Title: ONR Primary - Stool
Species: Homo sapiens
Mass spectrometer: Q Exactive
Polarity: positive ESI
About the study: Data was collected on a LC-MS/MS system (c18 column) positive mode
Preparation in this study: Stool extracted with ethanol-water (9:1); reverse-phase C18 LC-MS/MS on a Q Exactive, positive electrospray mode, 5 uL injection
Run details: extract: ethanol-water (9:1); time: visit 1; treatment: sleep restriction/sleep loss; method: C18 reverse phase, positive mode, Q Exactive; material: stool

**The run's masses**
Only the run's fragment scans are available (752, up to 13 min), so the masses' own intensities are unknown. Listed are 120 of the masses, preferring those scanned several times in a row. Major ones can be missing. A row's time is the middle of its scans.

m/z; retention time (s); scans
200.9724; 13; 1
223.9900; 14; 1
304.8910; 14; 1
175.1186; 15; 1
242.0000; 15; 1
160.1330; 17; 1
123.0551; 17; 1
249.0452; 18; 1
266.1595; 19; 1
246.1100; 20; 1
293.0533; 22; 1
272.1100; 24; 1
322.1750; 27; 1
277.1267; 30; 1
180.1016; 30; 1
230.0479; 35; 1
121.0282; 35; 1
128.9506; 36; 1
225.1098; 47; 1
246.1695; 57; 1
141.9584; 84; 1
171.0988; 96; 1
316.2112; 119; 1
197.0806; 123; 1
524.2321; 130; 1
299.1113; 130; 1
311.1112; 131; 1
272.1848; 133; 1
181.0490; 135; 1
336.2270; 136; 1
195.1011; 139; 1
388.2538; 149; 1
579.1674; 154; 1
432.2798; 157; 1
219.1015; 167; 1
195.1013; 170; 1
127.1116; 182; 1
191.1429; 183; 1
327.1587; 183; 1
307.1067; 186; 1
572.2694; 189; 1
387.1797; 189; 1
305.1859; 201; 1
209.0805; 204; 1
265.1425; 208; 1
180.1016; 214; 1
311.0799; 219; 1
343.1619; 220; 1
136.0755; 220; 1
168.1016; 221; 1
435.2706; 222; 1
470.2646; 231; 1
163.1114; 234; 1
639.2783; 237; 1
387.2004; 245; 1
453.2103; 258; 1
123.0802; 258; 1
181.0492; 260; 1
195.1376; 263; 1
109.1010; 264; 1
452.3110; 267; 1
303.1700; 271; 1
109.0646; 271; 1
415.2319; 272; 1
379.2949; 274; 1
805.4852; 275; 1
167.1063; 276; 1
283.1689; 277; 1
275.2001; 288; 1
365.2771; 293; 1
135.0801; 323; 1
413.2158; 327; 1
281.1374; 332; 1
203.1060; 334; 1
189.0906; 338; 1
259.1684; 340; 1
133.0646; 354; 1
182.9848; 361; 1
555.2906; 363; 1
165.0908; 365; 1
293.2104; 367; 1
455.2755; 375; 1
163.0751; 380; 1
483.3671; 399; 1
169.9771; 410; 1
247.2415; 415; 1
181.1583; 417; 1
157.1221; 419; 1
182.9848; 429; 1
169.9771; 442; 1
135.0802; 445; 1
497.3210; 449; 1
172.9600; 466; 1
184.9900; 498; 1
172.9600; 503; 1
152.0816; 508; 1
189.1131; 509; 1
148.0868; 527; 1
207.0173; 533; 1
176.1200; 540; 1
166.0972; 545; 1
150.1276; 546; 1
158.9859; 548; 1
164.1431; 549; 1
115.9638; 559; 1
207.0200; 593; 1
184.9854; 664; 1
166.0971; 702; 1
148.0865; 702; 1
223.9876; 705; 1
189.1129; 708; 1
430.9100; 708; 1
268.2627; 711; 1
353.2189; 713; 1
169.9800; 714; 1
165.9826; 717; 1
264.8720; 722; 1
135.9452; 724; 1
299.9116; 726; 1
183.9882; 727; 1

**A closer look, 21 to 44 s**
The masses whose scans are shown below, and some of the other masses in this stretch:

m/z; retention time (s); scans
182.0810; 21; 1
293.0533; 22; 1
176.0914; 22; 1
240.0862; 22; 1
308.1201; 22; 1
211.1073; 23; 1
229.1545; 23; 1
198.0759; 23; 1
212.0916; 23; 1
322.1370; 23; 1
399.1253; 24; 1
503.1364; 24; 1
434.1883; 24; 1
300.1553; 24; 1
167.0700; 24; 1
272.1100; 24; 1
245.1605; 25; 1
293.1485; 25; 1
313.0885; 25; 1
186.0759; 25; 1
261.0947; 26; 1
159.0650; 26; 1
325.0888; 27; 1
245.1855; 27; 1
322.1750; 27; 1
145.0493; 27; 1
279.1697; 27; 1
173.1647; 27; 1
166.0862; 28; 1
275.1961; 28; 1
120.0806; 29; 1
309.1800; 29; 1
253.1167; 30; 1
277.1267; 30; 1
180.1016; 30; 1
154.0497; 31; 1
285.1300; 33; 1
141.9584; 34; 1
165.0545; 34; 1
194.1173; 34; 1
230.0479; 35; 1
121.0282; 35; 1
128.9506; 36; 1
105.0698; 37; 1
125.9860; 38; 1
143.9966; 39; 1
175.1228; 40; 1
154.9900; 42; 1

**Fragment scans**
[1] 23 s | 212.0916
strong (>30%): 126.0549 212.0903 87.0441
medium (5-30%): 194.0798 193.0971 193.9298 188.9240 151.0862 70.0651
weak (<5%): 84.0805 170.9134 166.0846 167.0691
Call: Ion C10H14NO4+, likely [M+H]+ of C10H13NO4; structure open. This scan alone may not settle the call.
Peak assignments:
m/z 70.0651 C4H8N+
m/z 84.0805 C5H10N+
m/z 87.0441 C4H7O2+
m/z 126.0549 C6H8NO2+
m/z 212.0903 C10H14NO4+ precursor

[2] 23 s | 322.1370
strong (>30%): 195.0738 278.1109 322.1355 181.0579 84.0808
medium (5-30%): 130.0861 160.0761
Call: Ion C13H21N3NaO5+, likely [M+Na]+ of C13H21N3O5; structure open. Another ion of the same compound would help confirm this.
Peak assignments:
m/z 84.0808 C5H10N+
m/z 130.0861 C6H12NO2+
m/z 160.0761 C10H10NO+
m/z 181.0579 C6H10N2NaO3+
m/z 195.0738 C7H12N2NaO3+
m/z 278.1109 C11H17N3NaO4+
m/z 322.1355 C13H21N3NaO5+ precursor

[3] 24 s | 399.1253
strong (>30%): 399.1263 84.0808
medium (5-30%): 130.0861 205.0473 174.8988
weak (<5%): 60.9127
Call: Fragments with one fitting formula: 130.0861 C6H12NO2+, 84.0808 C5H10N+. Possible markers: 84.0808 (lysine or pipecolate immonium). Formula: undetermined. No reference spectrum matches.

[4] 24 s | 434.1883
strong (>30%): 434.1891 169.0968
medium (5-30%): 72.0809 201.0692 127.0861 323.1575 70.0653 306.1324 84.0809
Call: Best ion formula, uncertain: C17H32N5O4S2+.
Peak assignments:
m/z 70.0653 C4H8N+
m/z 72.0809 C4H10N+
m/z 84.0809 C5H10N+
m/z 127.0861 C6H11N2O+
m/z 169.0968 C8H13N2O2+
m/z 323.1575 C12H27N4O2S2+
m/z 434.1891 C17H32N5O4S2+ precursor

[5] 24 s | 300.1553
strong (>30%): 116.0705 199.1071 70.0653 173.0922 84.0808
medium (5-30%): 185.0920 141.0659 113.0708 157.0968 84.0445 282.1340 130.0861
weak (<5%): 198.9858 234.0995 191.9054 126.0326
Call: Appears at about the same time as scan 2, and the two masses fit one molecule, C13H21N3O5, as [M+Na]+ there and [M+H]+ here. The ion is then C13H22N3O5+.
Candidates, with the chance of each:
Thr-Thr-Pro, CC(O)C(N)C(=O)NC(C(=O)N1CCCC1C(=O)O)C(C)O as [M+H-H2O]+ (0.15)
CC=C(N)C(=O)NC(C(=O)N1CCCC1C(=O)O)C(C)O as [M+H]+ (in silico) (0.04)
none of these (0.81)
Peak assignments:
m/z 70.0653 C4H8N+
m/z 84.0445 C4H6NO+
m/z 84.0808 C5H10N+
m/z 113.0708 C5H9N2O+
m/z 116.0705 C5H10NO2+
m/z 130.0861 C6H12NO2+
m/z 141.0659 C6H9N2O2+
m/z 157.0968 C7H13N2O2+
m/z 173.0922 C7H13N2O3+
m/z 185.0920 C8H13N2O3+
m/z 199.1071 C9H15N2O3+

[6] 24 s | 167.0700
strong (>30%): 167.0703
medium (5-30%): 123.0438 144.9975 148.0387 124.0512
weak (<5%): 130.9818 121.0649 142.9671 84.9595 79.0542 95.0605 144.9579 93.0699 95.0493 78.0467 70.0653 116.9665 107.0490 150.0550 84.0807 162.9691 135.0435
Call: Mass differences fit CH4O to 135.0435, CH2O2 to 121.0649, C2H4O2 to 107.0490, C2H2O3 to 93.0699. Fragments with one fitting formula: 123.0438 C7H7O2+, 121.0649 C8H9O+, 107.0490 C7H7O+, 95.0605 C5H7N2+, 95.0493 C6H7O+, 93.0699 C7H9+, 79.0542 C6H7+. Formula: undetermined. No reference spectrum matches.

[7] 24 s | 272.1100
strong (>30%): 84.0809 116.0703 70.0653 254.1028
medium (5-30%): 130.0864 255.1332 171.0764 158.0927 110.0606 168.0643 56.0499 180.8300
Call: Fragments with one fitting formula: 130.0864 C6H12NO2+, 116.0703 C5H10NO2+, 84.0809 C5H10N+, 70.0653 C4H8N+, 56.0499 C3H6N+. Possible markers: 84.0809 (lysine or pipecolate immonium), 70.0653 (proline immonium). Ranked ion formulas (unconfirmed): C10H19NNaO6+ 0.12. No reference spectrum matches.

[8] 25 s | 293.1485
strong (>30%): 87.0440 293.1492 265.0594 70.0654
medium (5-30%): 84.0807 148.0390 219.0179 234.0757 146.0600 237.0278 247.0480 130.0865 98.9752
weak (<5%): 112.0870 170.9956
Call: Ion C15H21N2O4+, likely [M]+ of C15H21N2O4; structure open.
Candidates for C15H21N2O4 [M]+, with the chance of each:
C[N+](C)(C)CCOC(=O)CC1(O)C(=O)Nc2ccccc21 (in silico) (0.23)
none of these (0.77)
Peak assignments:
m/z 70.0654 C4H8N+
m/z 84.0807 C5H10N+
m/z 87.0440 C4H7O2+
m/z 130.0865 C6H12NO2+
m/z 146.0600 C9H8NO+
m/z 148.0390 C8H6NO2+
m/z 234.0757 C12H12NO4+
m/z 293.1492 C15H21N2O4+ precursor

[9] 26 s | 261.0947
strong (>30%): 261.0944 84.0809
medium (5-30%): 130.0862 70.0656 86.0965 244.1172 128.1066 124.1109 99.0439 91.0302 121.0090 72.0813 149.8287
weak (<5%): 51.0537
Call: Fragments with one fitting formula: 130.0862 C6H12NO2+, 99.0439 C5H7O2+, 86.0965 C5H12N+, 84.0809 C5H10N+, 70.0656 C4H8N+. Possible markers: 84.0809 (lysine or pipecolate immonium). Formula: undetermined. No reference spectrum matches.

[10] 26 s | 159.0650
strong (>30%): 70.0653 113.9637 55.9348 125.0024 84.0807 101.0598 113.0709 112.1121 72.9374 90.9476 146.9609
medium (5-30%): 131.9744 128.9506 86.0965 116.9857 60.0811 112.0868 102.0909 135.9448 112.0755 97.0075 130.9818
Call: Fragments with one fitting formula: 113.0709 C5H9N2O+, 101.0598 C5H9O2+. Formula: undetermined. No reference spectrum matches.

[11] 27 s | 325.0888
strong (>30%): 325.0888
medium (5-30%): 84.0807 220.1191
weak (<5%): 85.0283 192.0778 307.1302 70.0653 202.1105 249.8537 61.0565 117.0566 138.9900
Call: Fragments with one fitting formula: 85.0283 C4H5O2+, 84.0807 C5H10N+, 70.0653 C4H8N+. Possible markers: 84.0807 (lysine or pipecolate immonium), 70.0653 (proline immonium). Formula: undetermined. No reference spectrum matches.

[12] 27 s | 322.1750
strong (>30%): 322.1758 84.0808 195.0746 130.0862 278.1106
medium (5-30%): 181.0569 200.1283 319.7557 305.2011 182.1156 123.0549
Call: Fragments with one fitting formula: 130.0862 C6H12NO2+, 123.0549 C6H7N2O+, 84.0808 C5H10N+. Possible markers: 84.0808 (lysine or pipecolate immonium). Formula: undetermined. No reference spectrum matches.

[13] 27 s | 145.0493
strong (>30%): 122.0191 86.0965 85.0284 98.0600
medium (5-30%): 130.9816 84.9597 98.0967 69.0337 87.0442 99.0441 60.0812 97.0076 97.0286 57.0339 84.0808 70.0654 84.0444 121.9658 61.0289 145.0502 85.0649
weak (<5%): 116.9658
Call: Mass differences fit CH2O2 to 99.0441, C2H4O2 to 85.0284. Fragments with one fitting formula: 99.0441 C5H7O2+, 97.0286 C5H5O2+, 87.0442 C4H7O2+, 85.0649 C5H9O+, 85.0284 C4H5O2+, 84.0444 C4H6NO+, 69.0337 C4H5O+, 61.0289 C2H5O2+, 57.0339 C3H5O+. Possible markers: 85.0284 (the acylcarnitine marker). Formula: undetermined. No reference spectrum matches.

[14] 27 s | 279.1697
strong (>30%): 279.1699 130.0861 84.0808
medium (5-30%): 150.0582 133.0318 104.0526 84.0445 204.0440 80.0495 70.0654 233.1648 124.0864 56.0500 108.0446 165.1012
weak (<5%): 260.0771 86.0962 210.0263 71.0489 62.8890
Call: Ion C15H23N2O3+, likely [M]+ of C15H23N2O3; structure open.
Candidates for C15H23N2O3 [M]+, with the chance of each:
CCCC(=O)NC(CCCC[n+]1ccccc1)C(=O)O (in silico) (0.21)
none of these (0.79)
Peak assignments:
m/z 56.0500 C3H6N+
m/z 70.0654 C4H8N+
m/z 71.0489 C4H7O+
m/z 80.0495 C5H6N+
m/z 84.0445 C4H6NO+
m/z 84.0808 C5H10N+
m/z 86.0962 C5H12N+
m/z 108.0446 C6H6NO+
m/z 130.0861 C6H12NO2+
m/z 165.1012 C9H13N2O+
m/z 233.1648 C14H21N2O+
m/z 279.1699 C15H23N2O3+ precursor

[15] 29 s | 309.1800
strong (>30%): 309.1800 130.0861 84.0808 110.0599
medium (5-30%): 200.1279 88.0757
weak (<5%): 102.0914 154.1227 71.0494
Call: Best ion formula, uncertain: C16H25N2O4+.
Peak assignments:
m/z 71.0494 C4H7O+
m/z 84.0808 C5H10N+
m/z 88.0757 C4H10NO+
m/z 102.0914 C5H12NO+
m/z 110.0599 C6H8NO+
m/z 130.0861 C6H12NO2+
m/z 154.1227 C9H16NO+
m/z 200.1279 C10H18NO3+
m/z 309.1800 C16H25N2O4+ precursor

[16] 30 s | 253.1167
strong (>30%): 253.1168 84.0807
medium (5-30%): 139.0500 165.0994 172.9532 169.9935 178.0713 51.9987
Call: Fragments with one fitting formula: 139.0500 C6H7N2O2+, 84.0807 C5H10N+. Possible markers: 84.0807 (lysine or pipecolate immonium). Formula: undetermined. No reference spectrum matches.

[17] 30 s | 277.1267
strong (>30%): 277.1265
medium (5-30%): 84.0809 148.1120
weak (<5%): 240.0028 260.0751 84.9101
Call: Best ion formula, uncertain: C11H18N4NaO3+.
Candidates for C11H18N4O3 [M+Na]+, with the chance of each:
Pimonidazole, O=[N+]([O-])c1nccn1CC(O)CN1CCCCC1 (0.34)
none of these (0.66)
Peak assignments:
m/z 84.0809 C5H10N+
m/z 148.1120 C10H14N+
m/z 277.1265 C11H18N4NaO3+ precursor

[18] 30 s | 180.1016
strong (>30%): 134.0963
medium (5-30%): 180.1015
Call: [M+H]+ of C10H13NO2; best candidate, uncertain: N-Methylphenylalanine, CNC(Cc1ccccc1)C(=O)O.
Candidates for C10H13NO2 [M+H]+, with the chance of each:
N-Methylphenylalanine, CNC(Cc1ccccc1)C(=O)O (0.62)
none of these (0.38)
Peak assignments:
m/z 134.0963 C9H12N+
m/z 180.1015 C10H14NO2+ precursor

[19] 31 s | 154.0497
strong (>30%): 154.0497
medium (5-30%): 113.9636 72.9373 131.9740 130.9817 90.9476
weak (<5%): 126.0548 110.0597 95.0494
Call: Likely inorganic or metal-containing ion.

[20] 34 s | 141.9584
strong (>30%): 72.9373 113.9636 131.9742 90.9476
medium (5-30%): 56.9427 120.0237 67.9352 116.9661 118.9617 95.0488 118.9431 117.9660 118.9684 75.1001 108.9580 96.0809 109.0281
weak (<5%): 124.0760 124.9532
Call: Likely inorganic or metal-containing ion.

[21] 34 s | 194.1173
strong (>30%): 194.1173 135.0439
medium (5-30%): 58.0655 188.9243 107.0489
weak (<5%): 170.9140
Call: [M]+ of C11H16NO2; a weak lead is (4-carboxyphenyl)methyl-trimethylazanium, C[N+](C)(C)Cc1ccc(C(=O)O)cc1 or something close to it.
Candidates for C11H16NO2 [M]+, with the chance of each:
(4-carboxyphenyl)methyl-trimethylazanium, C[N+](C)(C)Cc1ccc(C(=O)O)cc1 (0.34)
(3-carboxyphenyl)methyl-trimethylazanium, C[N+](C)(C)Cc1cccc(C(=O)O)c1 (0.06)
none of these (0.60)
Peak assignments:
m/z 58.0655 C3H8N+
m/z 107.0489 C7H7O+
m/z 135.0439 C8H7O2+
m/z 194.1173 C11H16NO2+ precursor

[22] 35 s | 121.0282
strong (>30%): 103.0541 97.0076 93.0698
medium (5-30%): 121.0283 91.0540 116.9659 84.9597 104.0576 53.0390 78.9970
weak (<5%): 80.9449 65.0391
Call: Ion formula C7H5O2+; adduct and structure open. Possibly formed in the source.

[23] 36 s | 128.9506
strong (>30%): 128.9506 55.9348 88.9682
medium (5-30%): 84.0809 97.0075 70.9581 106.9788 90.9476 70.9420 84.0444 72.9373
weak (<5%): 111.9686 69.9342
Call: Likely inorganic or metal-containing ion.

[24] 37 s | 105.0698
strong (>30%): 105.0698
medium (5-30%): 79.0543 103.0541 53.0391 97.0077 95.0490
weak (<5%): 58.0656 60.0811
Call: Ion formula C8H9+; adduct and structure open.

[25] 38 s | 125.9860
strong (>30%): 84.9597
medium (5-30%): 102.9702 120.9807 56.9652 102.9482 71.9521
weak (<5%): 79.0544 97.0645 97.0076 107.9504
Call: Likely inorganic or metal-containing ion.

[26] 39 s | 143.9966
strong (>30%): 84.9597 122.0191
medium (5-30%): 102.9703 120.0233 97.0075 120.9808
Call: Likely inorganic or metal-containing ion. This scan alone may not settle the call.

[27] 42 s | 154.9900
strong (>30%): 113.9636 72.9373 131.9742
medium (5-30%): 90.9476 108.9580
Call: Likely inorganic or metal-containing ion.

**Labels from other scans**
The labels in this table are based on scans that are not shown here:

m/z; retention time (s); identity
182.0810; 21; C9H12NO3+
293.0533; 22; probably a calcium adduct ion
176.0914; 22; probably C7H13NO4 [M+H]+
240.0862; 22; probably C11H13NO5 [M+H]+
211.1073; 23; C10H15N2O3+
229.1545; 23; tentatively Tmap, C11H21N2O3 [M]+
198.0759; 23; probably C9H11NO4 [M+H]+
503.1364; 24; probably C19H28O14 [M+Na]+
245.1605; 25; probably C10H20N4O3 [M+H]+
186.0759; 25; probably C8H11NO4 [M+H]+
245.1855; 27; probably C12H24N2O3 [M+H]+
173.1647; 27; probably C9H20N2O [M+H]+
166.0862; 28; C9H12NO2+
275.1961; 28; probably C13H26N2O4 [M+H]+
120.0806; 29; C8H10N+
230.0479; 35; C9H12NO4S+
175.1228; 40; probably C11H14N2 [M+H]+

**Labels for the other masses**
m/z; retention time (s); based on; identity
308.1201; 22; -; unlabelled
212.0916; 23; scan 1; probably C10H13NO4 [M+H]+
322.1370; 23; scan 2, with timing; probably [M+Na]+ of the molecule that gives 300.1553 (C13H21N3O5)
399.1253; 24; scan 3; unlabelled
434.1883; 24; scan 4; tentatively C17H32N5O4S2+
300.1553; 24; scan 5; probably C13H21N3O5 [M+H]+
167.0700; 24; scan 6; unlabelled
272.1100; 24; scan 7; unlabelled
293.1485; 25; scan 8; probably C15H21N2O4 [M]+
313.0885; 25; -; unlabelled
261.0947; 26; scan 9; unlabelled
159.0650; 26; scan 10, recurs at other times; unlabelled (perhaps background, or a peak's tail)
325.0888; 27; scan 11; unlabelled
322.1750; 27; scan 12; unlabelled
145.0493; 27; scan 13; unlabelled
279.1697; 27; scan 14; probably C15H23N2O3 [M]+
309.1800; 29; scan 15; tentatively C16H25N2O4+
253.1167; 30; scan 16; unlabelled
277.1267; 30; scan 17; tentatively C11H18N4NaO3+
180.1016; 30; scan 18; tentatively N-Methylphenylalanine, C10H13NO2 [M+H]+
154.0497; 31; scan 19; probably an inorganic or metal-containing ion
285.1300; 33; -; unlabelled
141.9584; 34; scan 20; probably an inorganic or metal-containing ion
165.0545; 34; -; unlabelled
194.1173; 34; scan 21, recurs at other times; tentatively (4-carboxyphenyl)methyl-trimethylazanium or an isomer, C11H16NO2 [M]+, usually a lab contaminant (perhaps background, or a peak's tail)
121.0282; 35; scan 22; probably C7H5O2+
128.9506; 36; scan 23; probably an inorganic or metal-containing ion
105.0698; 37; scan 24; probably C8H9+
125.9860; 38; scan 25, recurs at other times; probably an inorganic or metal-containing ion (perhaps background, or a peak's tail)
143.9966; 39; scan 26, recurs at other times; probably an inorganic or metal-containing ion (perhaps background, or a peak's tail)
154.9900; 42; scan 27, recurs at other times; probably an inorganic or metal-containing ion (perhaps background, or a peak's tail)

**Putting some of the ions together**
- At 24 s, 2 masses probably come from one molecule, C13H21N3O5: 300.1553 [M+H]+ and 322.1370 [M+Na]+.